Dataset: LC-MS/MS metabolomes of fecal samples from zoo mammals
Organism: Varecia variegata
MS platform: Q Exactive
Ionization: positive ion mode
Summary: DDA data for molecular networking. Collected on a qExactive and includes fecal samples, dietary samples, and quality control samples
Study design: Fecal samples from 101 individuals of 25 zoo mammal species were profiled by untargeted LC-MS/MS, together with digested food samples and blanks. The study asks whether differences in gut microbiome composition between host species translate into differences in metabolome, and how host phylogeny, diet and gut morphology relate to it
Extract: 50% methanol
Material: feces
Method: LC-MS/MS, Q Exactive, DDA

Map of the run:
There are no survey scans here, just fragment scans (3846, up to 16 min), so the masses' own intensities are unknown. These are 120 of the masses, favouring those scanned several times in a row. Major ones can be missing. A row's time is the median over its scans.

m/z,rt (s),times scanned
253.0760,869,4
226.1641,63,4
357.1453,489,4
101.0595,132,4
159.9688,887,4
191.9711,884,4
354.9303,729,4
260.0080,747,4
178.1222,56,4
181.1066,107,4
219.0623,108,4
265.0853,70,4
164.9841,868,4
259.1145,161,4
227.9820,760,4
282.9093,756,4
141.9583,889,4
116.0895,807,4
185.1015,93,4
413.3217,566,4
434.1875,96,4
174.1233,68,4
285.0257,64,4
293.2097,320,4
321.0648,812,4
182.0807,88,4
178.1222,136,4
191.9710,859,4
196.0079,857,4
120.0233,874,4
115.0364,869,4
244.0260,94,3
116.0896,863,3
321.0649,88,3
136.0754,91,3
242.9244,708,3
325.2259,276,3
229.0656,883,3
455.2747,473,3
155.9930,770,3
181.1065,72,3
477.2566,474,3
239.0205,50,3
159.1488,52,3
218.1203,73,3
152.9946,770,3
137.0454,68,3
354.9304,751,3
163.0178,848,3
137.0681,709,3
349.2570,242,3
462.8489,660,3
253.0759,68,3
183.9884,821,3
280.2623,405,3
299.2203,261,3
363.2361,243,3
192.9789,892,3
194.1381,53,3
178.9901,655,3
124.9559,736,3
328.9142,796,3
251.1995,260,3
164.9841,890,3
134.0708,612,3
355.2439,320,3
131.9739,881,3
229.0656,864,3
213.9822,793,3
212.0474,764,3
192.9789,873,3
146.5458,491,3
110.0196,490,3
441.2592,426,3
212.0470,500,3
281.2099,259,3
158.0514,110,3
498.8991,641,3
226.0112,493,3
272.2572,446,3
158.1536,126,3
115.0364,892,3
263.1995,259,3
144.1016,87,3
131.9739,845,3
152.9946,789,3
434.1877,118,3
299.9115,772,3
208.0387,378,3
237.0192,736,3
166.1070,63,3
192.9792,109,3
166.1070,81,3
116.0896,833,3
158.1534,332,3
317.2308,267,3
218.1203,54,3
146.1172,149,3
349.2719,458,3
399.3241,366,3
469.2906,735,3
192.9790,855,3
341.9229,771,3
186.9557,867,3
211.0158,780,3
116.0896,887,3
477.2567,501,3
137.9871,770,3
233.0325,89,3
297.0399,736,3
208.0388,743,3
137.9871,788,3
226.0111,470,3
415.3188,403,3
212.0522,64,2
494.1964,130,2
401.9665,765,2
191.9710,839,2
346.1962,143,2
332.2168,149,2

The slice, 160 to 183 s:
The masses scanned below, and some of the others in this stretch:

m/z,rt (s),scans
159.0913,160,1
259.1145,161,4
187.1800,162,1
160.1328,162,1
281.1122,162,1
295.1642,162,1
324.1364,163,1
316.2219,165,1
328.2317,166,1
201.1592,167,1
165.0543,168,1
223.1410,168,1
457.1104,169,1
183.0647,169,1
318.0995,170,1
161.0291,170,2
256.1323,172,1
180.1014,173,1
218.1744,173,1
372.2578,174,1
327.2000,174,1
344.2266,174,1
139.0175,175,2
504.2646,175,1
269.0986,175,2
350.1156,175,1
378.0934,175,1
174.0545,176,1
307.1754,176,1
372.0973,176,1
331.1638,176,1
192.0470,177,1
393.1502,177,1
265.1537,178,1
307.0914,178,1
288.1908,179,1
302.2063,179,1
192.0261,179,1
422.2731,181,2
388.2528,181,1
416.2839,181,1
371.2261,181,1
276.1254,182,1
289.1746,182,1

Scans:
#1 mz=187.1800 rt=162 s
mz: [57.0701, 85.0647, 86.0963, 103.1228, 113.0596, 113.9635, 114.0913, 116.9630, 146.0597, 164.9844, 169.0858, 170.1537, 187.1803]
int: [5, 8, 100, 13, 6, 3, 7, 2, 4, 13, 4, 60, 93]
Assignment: C10H23N2O+; most likely C10H22N2O as [M+H]+. No structure assigned. Likely class: Carboximidic acids and derivatives.
Peak formulas, by exact mass:
  57.0701: C4H9+
  85.0647: C5H9O+
  86.0963: C5H12N+
  103.1228: C5H15N2+ (loss of C5H8O)
  114.0913: C6H12NO+ (loss of C4H11N)
  170.1537: C10H20NO+ (loss of NH3)
  187.1803: precursor

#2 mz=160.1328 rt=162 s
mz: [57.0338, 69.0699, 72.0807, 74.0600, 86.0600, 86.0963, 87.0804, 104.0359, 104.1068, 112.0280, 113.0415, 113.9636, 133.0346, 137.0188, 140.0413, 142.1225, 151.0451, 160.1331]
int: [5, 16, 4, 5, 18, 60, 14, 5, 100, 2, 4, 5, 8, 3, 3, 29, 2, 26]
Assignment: The ion is C8H18NO2+.
Peak formulas, by exact mass:
  57.0338: C3H5O+
  69.0699: C5H9+ (loss of C3H9NO2)
  74.0600: C3H8NO+ (loss of C5H10O)
  86.0600: C4H8NO+ (loss of C4H10O)
  86.0963: C5H12N+ (loss of C3H6O2)
  87.0804: C5H11O+ (loss of C3H7NO)
  104.1068: C5H14NO+ (loss of C3H4O)
  142.1225: C8H16NO+ (loss of H2O)
  160.1331: precursor

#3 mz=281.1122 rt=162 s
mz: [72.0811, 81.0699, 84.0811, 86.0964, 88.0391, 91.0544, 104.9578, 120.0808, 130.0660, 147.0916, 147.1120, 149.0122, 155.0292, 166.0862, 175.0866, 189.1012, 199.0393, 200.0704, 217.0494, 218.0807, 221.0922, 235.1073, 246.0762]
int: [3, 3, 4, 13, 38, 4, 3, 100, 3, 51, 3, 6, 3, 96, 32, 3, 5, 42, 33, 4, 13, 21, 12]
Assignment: Tentative: Asp-Phe (C13H16N2O5, [M+H]+), NC(CC(=O)O)C(=O)NC(Cc1ccccc1)C(=O)O, or a close isomer. Compound class: Organic acids and derivatives / Carboxylic acids and derivatives.
Peak formulas, by exact mass:
  88.0391: C3H6NO2+
  91.0544: C7H7+
  120.0808: C8H10N+
  130.0660: C9H8N+
  166.0862: C9H12NO2+
  175.0866: C10H11N2O+
  200.0704: C12H10NO2+
  218.0807: C12H12NO3+ (loss of CH5NO2)
  221.0922: C11H13N2O3+ (loss of C2H4O2)
  235.1073: C12H15N2O3+ (loss of CH2O2)
  246.0762: C13H12NO4+ (loss of H2O + NH3)

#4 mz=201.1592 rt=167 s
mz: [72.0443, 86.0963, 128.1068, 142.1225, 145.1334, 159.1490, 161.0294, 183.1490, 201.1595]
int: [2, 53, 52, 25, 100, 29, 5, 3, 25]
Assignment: [M+H]+ of C10H20N2O2; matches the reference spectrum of CCC(=O)NCCCCCNC(C)=O.
Peak formulas, by exact mass:
  72.0443: C3H6NO+
  86.0963: C5H12N+
  128.1068: C7H14NO+ (loss of C3H7NO)
  142.1225: C8H16NO+ (loss of C2H5NO)
  145.1334: C7H17N2O+ (loss of C3H4O)
  159.1490: C8H19N2O+ (loss of C2H2O)
  183.1490: C10H19N2O+ (loss of H2O)
  201.1595: precursor

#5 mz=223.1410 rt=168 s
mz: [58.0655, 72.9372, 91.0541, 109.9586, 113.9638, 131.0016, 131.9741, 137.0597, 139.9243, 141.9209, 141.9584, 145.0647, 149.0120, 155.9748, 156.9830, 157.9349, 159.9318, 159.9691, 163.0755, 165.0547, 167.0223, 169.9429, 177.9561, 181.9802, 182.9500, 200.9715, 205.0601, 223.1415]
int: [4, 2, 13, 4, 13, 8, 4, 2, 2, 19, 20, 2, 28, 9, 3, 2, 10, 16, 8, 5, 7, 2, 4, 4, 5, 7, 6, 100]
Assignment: Comes out with scan 4, and the two masses fit one molecule, C10H20N2O2, as [M+H]+ there and [M+Na]+ here. So this ion is probably C10H20N2NaO2+.

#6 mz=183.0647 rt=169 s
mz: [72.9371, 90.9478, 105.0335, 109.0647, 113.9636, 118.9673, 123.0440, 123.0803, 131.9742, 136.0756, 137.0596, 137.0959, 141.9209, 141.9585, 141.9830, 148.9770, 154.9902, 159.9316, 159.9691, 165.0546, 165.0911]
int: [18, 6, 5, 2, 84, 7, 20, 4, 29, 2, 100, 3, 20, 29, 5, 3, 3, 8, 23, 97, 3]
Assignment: C9H11O4+; most likely C9H10O4 as [M+H]+. No structure assigned.
Peak formulas, by exact mass:
  105.0335: C7H5O+ (loss of C2H6O3)
  123.0440: C7H7O2+ (loss of C2H4O2)
  137.0596: C8H9O2+ (loss of CH2O2)
  165.0546: C9H9O3+ (loss of H2O)
Structure candidates for C9H10O4 [M+H]+, most likely first:
  3,5-Dihydroxyphenylpropionoic acid, O=C(O)CCc1cc(O)cc(O)c1, p=0.31
  Dictyofuran A, Cc1cc2c(o1)CC(O)C(O)C2=O, p=0.05
  Cc1cc(CCC(=O)O)oc(=O)c1 (in silico), p=0.03
  none of these, p=0.61

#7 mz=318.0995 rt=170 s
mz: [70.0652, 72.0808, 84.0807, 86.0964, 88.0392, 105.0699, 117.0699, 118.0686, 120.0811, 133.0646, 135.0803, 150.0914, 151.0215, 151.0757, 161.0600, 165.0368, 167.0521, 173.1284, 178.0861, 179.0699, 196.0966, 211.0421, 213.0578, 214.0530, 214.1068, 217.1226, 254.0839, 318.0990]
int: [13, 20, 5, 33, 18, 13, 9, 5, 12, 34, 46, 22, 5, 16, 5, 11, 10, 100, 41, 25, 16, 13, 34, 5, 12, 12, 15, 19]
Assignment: Precursor loses CH2O2 + H2O to 254.0839. Small ions: 151.0757 C9H11O2+, 150.0914 C9H12NO+, 135.0803 C9H11O+, 120.0811 C8H10N+, 117.0699 C9H9+, 105.0699 C8H9+, 88.0392 C3H6NO2+, 86.0964 C5H12N+, 84.0807 C5H10N+, 72.0808 C4H10N+, 70.0652 C4H8N+. Possible markers: 86.0964 (leucine or isoleucine immonium).

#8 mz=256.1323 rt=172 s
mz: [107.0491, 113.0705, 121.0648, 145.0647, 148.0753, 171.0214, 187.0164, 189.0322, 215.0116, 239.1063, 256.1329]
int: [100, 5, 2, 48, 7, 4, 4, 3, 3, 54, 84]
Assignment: The ion is C16H18NO2+. Likely class: Isoquinolines and derivatives.
Peak formulas, by exact mass:
  107.0491: C7H7O+
  145.0647: C10H9O+
  148.0753: C9H10NO+
  239.1063: C16H15O2+ (loss of NH3)
  256.1329: precursor

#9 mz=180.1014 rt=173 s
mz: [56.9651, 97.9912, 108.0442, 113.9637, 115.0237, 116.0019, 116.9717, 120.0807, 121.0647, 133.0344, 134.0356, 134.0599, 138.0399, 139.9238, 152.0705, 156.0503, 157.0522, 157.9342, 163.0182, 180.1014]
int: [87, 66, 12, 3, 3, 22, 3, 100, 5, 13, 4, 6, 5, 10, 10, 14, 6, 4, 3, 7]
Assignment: C10H14NO2+; most likely C10H13NO2 as [M+H]+. No structure assigned. Much of the strong signal is not assigned to this ion.

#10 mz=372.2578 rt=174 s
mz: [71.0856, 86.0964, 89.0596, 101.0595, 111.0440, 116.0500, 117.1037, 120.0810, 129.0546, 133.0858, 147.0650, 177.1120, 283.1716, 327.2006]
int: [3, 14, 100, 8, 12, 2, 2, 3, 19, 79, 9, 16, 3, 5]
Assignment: C16H38NO8+; most likely C16H34O8 as [M+NH4]+. No structure assigned. Likely class: Organooxygen compounds. This scan alone may not settle the call.
Peak formulas, by exact mass:
  89.0596: C4H9O2+
  101.0595: C5H9O2+
  111.0440: C6H7O2+
  129.0546: C6H9O3+
  133.0858: C6H13O3+
  147.0650: C6H11O4+
  177.1120: C8H17O4+
  327.2006: C14H31O8+ (loss of C2H7N)
Structure candidates for C16H34O8 [M+NH4]+, most likely first:
  CCOCCOCCOCCOCCOCCOCCOCCO, p=0.29
  none of these, p=0.71

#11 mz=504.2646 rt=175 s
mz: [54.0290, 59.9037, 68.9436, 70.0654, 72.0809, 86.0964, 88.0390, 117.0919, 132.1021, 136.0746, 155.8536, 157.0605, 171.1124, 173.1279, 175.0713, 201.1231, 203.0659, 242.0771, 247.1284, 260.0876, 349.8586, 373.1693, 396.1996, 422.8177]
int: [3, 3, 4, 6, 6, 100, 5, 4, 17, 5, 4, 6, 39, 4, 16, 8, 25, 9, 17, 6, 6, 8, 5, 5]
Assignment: C21H38N5O9+; most likely C21H37N5O9 as [M+H]+. No structure assigned. Likely class: Polypeptides.
Peak formulas, by exact mass:
  70.0654: C4H8N+
  72.0809: C4H10N+
  86.0964: C5H12N+
  88.0390: C3H6NO2+
  132.1021: C6H14NO2+
  157.0605: C6H9N2O3+
  171.1124: C8H15N2O2+
  173.1279: C8H17N2O2+
  175.0713: C6H11N2O4+
  201.1231: C9H17N2O3+
  203.0659: C7H11N2O5+
  242.0771: C9H12N3O5+
  247.1284: C10H19N2O5+
  260.0876: C9H14N3O6+

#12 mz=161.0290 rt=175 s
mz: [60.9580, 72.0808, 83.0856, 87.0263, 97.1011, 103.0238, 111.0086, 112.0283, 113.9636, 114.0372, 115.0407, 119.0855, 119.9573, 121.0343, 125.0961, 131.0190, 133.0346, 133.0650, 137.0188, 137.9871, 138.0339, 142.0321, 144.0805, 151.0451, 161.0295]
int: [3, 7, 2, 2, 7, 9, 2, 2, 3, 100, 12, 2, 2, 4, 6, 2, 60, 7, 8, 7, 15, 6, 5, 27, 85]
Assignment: Precursor loses CO to 133.0346.

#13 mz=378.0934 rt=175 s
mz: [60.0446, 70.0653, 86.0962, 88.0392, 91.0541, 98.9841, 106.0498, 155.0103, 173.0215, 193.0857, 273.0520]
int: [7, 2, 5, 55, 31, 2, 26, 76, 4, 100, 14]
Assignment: Small ions: 106.0498 C3H8NO3+, 91.0541 C7H7+, 88.0392 C3H6NO2+, 60.0446 C2H6NO+. Possible markers: 91.0541 (benzyl or tropylium). Formula candidates: C14H21NO9P+, score 0.44; C19H17NNaO6+, score 0.36; C16H21KNO7+, score 0.10.

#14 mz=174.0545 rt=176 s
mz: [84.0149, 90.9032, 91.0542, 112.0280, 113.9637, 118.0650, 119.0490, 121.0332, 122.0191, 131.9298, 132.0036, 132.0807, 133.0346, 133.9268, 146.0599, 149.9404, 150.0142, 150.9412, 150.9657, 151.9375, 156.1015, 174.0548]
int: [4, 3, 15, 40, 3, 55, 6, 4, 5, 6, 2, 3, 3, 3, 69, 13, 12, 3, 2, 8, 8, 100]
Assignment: Ion formula probably C10H8NO2+.
Peak formulas, by exact mass:
  91.0542: C7H7+ (loss of C3HNO2)
  118.0650: C8H8N+ (loss of C2O2)
  119.0490: C8H7O+ (loss of C2HNO)
  146.0599: C9H8NO+ (loss of CO)
  174.0548: precursor

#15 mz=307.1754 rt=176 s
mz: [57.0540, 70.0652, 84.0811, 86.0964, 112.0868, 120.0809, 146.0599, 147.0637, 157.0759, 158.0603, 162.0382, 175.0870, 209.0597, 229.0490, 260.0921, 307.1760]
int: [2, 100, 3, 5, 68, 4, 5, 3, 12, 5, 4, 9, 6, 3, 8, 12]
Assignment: [M+H]+ of C15H22N4O3; best candidate, uncertain: Feruloyl agmatine, COc1cc(C=CC(=O)NCCCCNC(=N)N)ccc1O. Likely class: Cinnamic acids and derivatives. This scan alone may not settle the call.
Peak formulas, by exact mass:
  70.0652: C4H8N+
  86.0964: C5H12N+
  112.0868: C5H10N3+
  146.0599: C9H8NO+
  157.0759: C10H9N2+
  158.0603: C10H8NO+
  175.0870: C10H11N2O+
  307.1760: precursor
Structure candidates for C15H22N4O3 [M+H]+, most likely first:
  Feruloyl agmatine, COc1cc(C=CC(=O)NCCCCNC(=N)N)ccc1O, p=0.69
  none of these, p=0.31

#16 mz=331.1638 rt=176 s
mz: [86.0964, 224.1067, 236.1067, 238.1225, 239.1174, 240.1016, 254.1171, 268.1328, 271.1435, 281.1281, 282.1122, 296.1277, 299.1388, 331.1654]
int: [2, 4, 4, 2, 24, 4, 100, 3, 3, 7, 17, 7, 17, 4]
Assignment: C18H23N2O4+; most likely C18H22N2O4 as [M+H]+. No structure assigned.
Peak formulas, by exact mass:
  224.1067: C15H14NO+
  236.1067: C16H14NO+
  239.1174: C15H15N2O+ (loss of C3H8O3)
  240.1016: C15H14NO2+ (loss of C3H9NO2)
  254.1171: C16H16NO2+ (loss of C2H7NO2)
  281.1281: C17H17N2O2+
  282.1122: C17H16NO3+
  296.1277: C18H18NO3+ (loss of H2O + NH3)
  299.1388: C17H19N2O3+ (loss of CH4O)
  331.1654: precursor

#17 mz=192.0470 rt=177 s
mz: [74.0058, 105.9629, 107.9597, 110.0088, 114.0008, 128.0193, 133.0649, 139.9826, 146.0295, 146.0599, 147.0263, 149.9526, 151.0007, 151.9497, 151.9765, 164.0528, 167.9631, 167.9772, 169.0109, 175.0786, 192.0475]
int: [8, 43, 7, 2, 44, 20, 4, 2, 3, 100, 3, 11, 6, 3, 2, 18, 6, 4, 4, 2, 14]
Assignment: Ion formula probably C10H10NOS+. This spectrum alone may not be enough to confirm it.
Peak formulas, by exact mass:
  74.0058: C2H4NS+
  114.0008: C4H4NOS+ (loss of C6H6)
  133.0649: C9H9O+ (loss of CHNS)
  146.0599: C9H8NO+ (loss of CH2S)
  164.0528: C9H10NS+ (loss of CO)
  192.0475: precursor

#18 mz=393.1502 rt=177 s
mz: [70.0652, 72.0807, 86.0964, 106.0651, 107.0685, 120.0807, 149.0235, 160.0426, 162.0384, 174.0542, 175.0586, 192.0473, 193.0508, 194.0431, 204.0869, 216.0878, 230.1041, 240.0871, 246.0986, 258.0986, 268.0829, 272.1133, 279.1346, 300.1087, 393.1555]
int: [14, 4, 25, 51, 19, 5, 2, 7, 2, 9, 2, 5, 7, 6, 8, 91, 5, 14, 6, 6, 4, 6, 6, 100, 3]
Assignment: [M+H]+ of C16H20N6O6; best candidate, uncertain: COC(=O)NC(C(=O)OC)C(O)Cc1c(C)nc2n(C)c3nc[nH]c3c(=O)n12. This scan alone may not settle the call.
Peak formulas, by exact mass:
  70.0652: C4H8N+
  72.0807: C4H10N+
  86.0964: C5H12N+
  106.0651: C7H8N+
  120.0807: C8H10N+
  174.0542: C10H8NO2+
  216.0878: C10H10N5O+
  230.1041: C11H12N5O+
  246.0986: C11H12N5O2+
  258.0986: C12H12N5O2+
  268.0829: C13H10N5O2+
  300.1087: C14H14N5O3+ (loss of C2H7NO3)
  393.1555: precursor
Structure candidates for C16H20N6O6 [M+H]+, most likely first:
  COC(=O)NC(C(=O)OC)C(O)Cc1c(C)nc2n(C)c3nc[nH]c3c(=O)n12, p=0.61
  none of these, p=0.39

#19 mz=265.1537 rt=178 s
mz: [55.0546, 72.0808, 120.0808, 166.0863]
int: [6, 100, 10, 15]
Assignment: [M+H]+ of C14H20N2O3; probably Valylphenylalanine, CC(C)C(N)C(=O)NC(Cc1ccccc1)C(=O)O or a near isomer. Likely class: Carboxylic acids and derivatives.
Peak formulas, by exact mass:
  55.0546: C4H7+
  72.0808: C4H10N+
  120.0808: C8H10N+
  166.0863: C9H12NO2+ (loss of C5H9NO)

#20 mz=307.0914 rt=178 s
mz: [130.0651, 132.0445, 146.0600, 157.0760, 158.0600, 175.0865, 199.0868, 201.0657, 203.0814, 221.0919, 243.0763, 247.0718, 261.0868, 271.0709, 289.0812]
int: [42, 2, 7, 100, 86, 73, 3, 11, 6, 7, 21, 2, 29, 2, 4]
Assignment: C14H15N2O6+; most likely C14H14N2O6 as [M+H]+. No structure assigned.
Peak formulas, by exact mass:
  130.0651: C9H8N+
  146.0600: C9H8NO+
  157.0760: C10H9N2+
  158.0600: C10H8NO+
  175.0865: C10H11N2O+
  201.0657: C11H9N2O2+
  203.0814: C11H11N2O2+
  221.0919: C11H13N2O3+ (loss of C3H2O3)
  243.0763: C13H11N2O3+ (loss of CH2O2 + H2O)
  261.0868: C13H13N2O4+ (loss of CH2O2)

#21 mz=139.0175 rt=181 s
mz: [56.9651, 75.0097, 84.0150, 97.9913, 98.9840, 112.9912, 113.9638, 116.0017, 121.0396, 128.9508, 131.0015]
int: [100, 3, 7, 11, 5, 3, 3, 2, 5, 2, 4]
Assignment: Likely calcium adduct ion: CaC4H7N2O+.

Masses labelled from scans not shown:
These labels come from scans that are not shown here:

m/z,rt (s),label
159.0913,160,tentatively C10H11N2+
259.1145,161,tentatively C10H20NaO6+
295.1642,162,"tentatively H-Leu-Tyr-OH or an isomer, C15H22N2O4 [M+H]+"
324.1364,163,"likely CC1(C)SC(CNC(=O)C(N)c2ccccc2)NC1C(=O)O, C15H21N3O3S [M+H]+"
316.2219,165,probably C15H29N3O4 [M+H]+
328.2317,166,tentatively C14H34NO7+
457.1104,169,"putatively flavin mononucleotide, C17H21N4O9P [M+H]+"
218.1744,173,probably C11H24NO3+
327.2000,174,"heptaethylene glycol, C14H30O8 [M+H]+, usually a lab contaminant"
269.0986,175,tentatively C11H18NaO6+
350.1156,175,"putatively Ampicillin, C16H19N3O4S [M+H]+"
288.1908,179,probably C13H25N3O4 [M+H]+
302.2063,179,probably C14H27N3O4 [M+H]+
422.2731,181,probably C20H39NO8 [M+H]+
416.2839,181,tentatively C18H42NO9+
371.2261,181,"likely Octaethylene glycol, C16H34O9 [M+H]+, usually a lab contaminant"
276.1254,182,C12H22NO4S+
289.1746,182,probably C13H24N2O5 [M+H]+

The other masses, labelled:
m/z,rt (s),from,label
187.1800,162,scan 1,probably C10H22N2O [M+H]+
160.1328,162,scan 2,C8H18NO2+
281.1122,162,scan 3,"tentatively Asp-Phe or an isomer, C13H16N2O5 [M+H]+"
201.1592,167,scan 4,"putatively CCC(=O)NCCCCCNC(C)=O, C10H20N2O2 [M+H]+"
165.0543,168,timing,probably [M+H-H2O]+ of the molecule that gives 183.0647 (C9H10O4)
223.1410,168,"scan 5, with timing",probably [M+Na]+ of the molecule that gives 201.1592 (putatively CCC(=O)NCCCCCNC(C)=O)
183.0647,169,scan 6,probably C9H10O4 [M+H]+
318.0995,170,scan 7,no label
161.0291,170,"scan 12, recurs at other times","no label (perhaps background, or a peak's tail)"
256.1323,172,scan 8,C16H18NO2+
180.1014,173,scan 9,probably C10H13NO2 [M+H]+ (the spectrum may be mixed)
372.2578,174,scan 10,probably C16H34O8 [M+NH4]+
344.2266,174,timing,"probably [M+NH4]+ of the molecule that gives 327.2000 (heptaethylene glycol), usually a lab contaminant"
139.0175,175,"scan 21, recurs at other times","probably a calcium adduct ion (perhaps background, or a peak's tail)"
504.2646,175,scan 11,probably C21H37N5O9 [M+H]+
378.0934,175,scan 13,no label
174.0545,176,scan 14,tentatively C10H8NO2+
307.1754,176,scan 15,"tentatively Feruloyl agmatine, C15H22N4O3 [M+H]+"
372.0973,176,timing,probably [M+Na]+ of the molecule that gives 350.1156 (putatively Ampicillin)
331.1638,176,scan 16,probably C18H22N2O4 [M+H]+
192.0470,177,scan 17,tentatively C10H10NOS+
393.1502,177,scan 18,"tentatively COC(=O)NC(C(=O)OC)C(O)Cc1c(C)nc2n(C)c3nc[nH]c3c(=O)n12, C16H20N6O6 [M+H]+"
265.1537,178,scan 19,"likely Valylphenylalanine or an isomer, C14H20N2O3 [M+H]+"
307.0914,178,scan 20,probably C14H14N2O6 [M+H]+
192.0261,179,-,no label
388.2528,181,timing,"probably [M+NH4]+ of the molecule that gives 371.2261 (likely Octaethylene glycol), usually a lab contaminant"

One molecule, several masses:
- At 167 s, 2 masses probably come from one molecule, putatively CCC(=O)NCCCCCNC(C)=O (C10H20N2O2): 201.1592 [M+H]+ and 223.1410 [M+Na]+.
- At 169 s, 2 masses probably come from one molecule, C9H10O4: 183.0647 [M+H]+ and 165.0543 [M+H-H2O]+.
- At 174 s, 2 masses probably come from one molecule, heptaethylene glycol (C14H30O8), usually a lab contaminant: 327.2000 [M+H]+ and 344.2266 [M+NH4]+.
- At 175 s, 2 masses probably come from one molecule, putatively Ampicillin (C16H19N3O4S): 350.1156 [M+H]+ and 372.0973 [M+Na]+.
- At 181 s, 2 masses probably come from one molecule, likely Octaethylene glycol (C16H34O9), usually a lab contaminant: 371.2261 [M+H]+ and 388.2528 [M+NH4]+.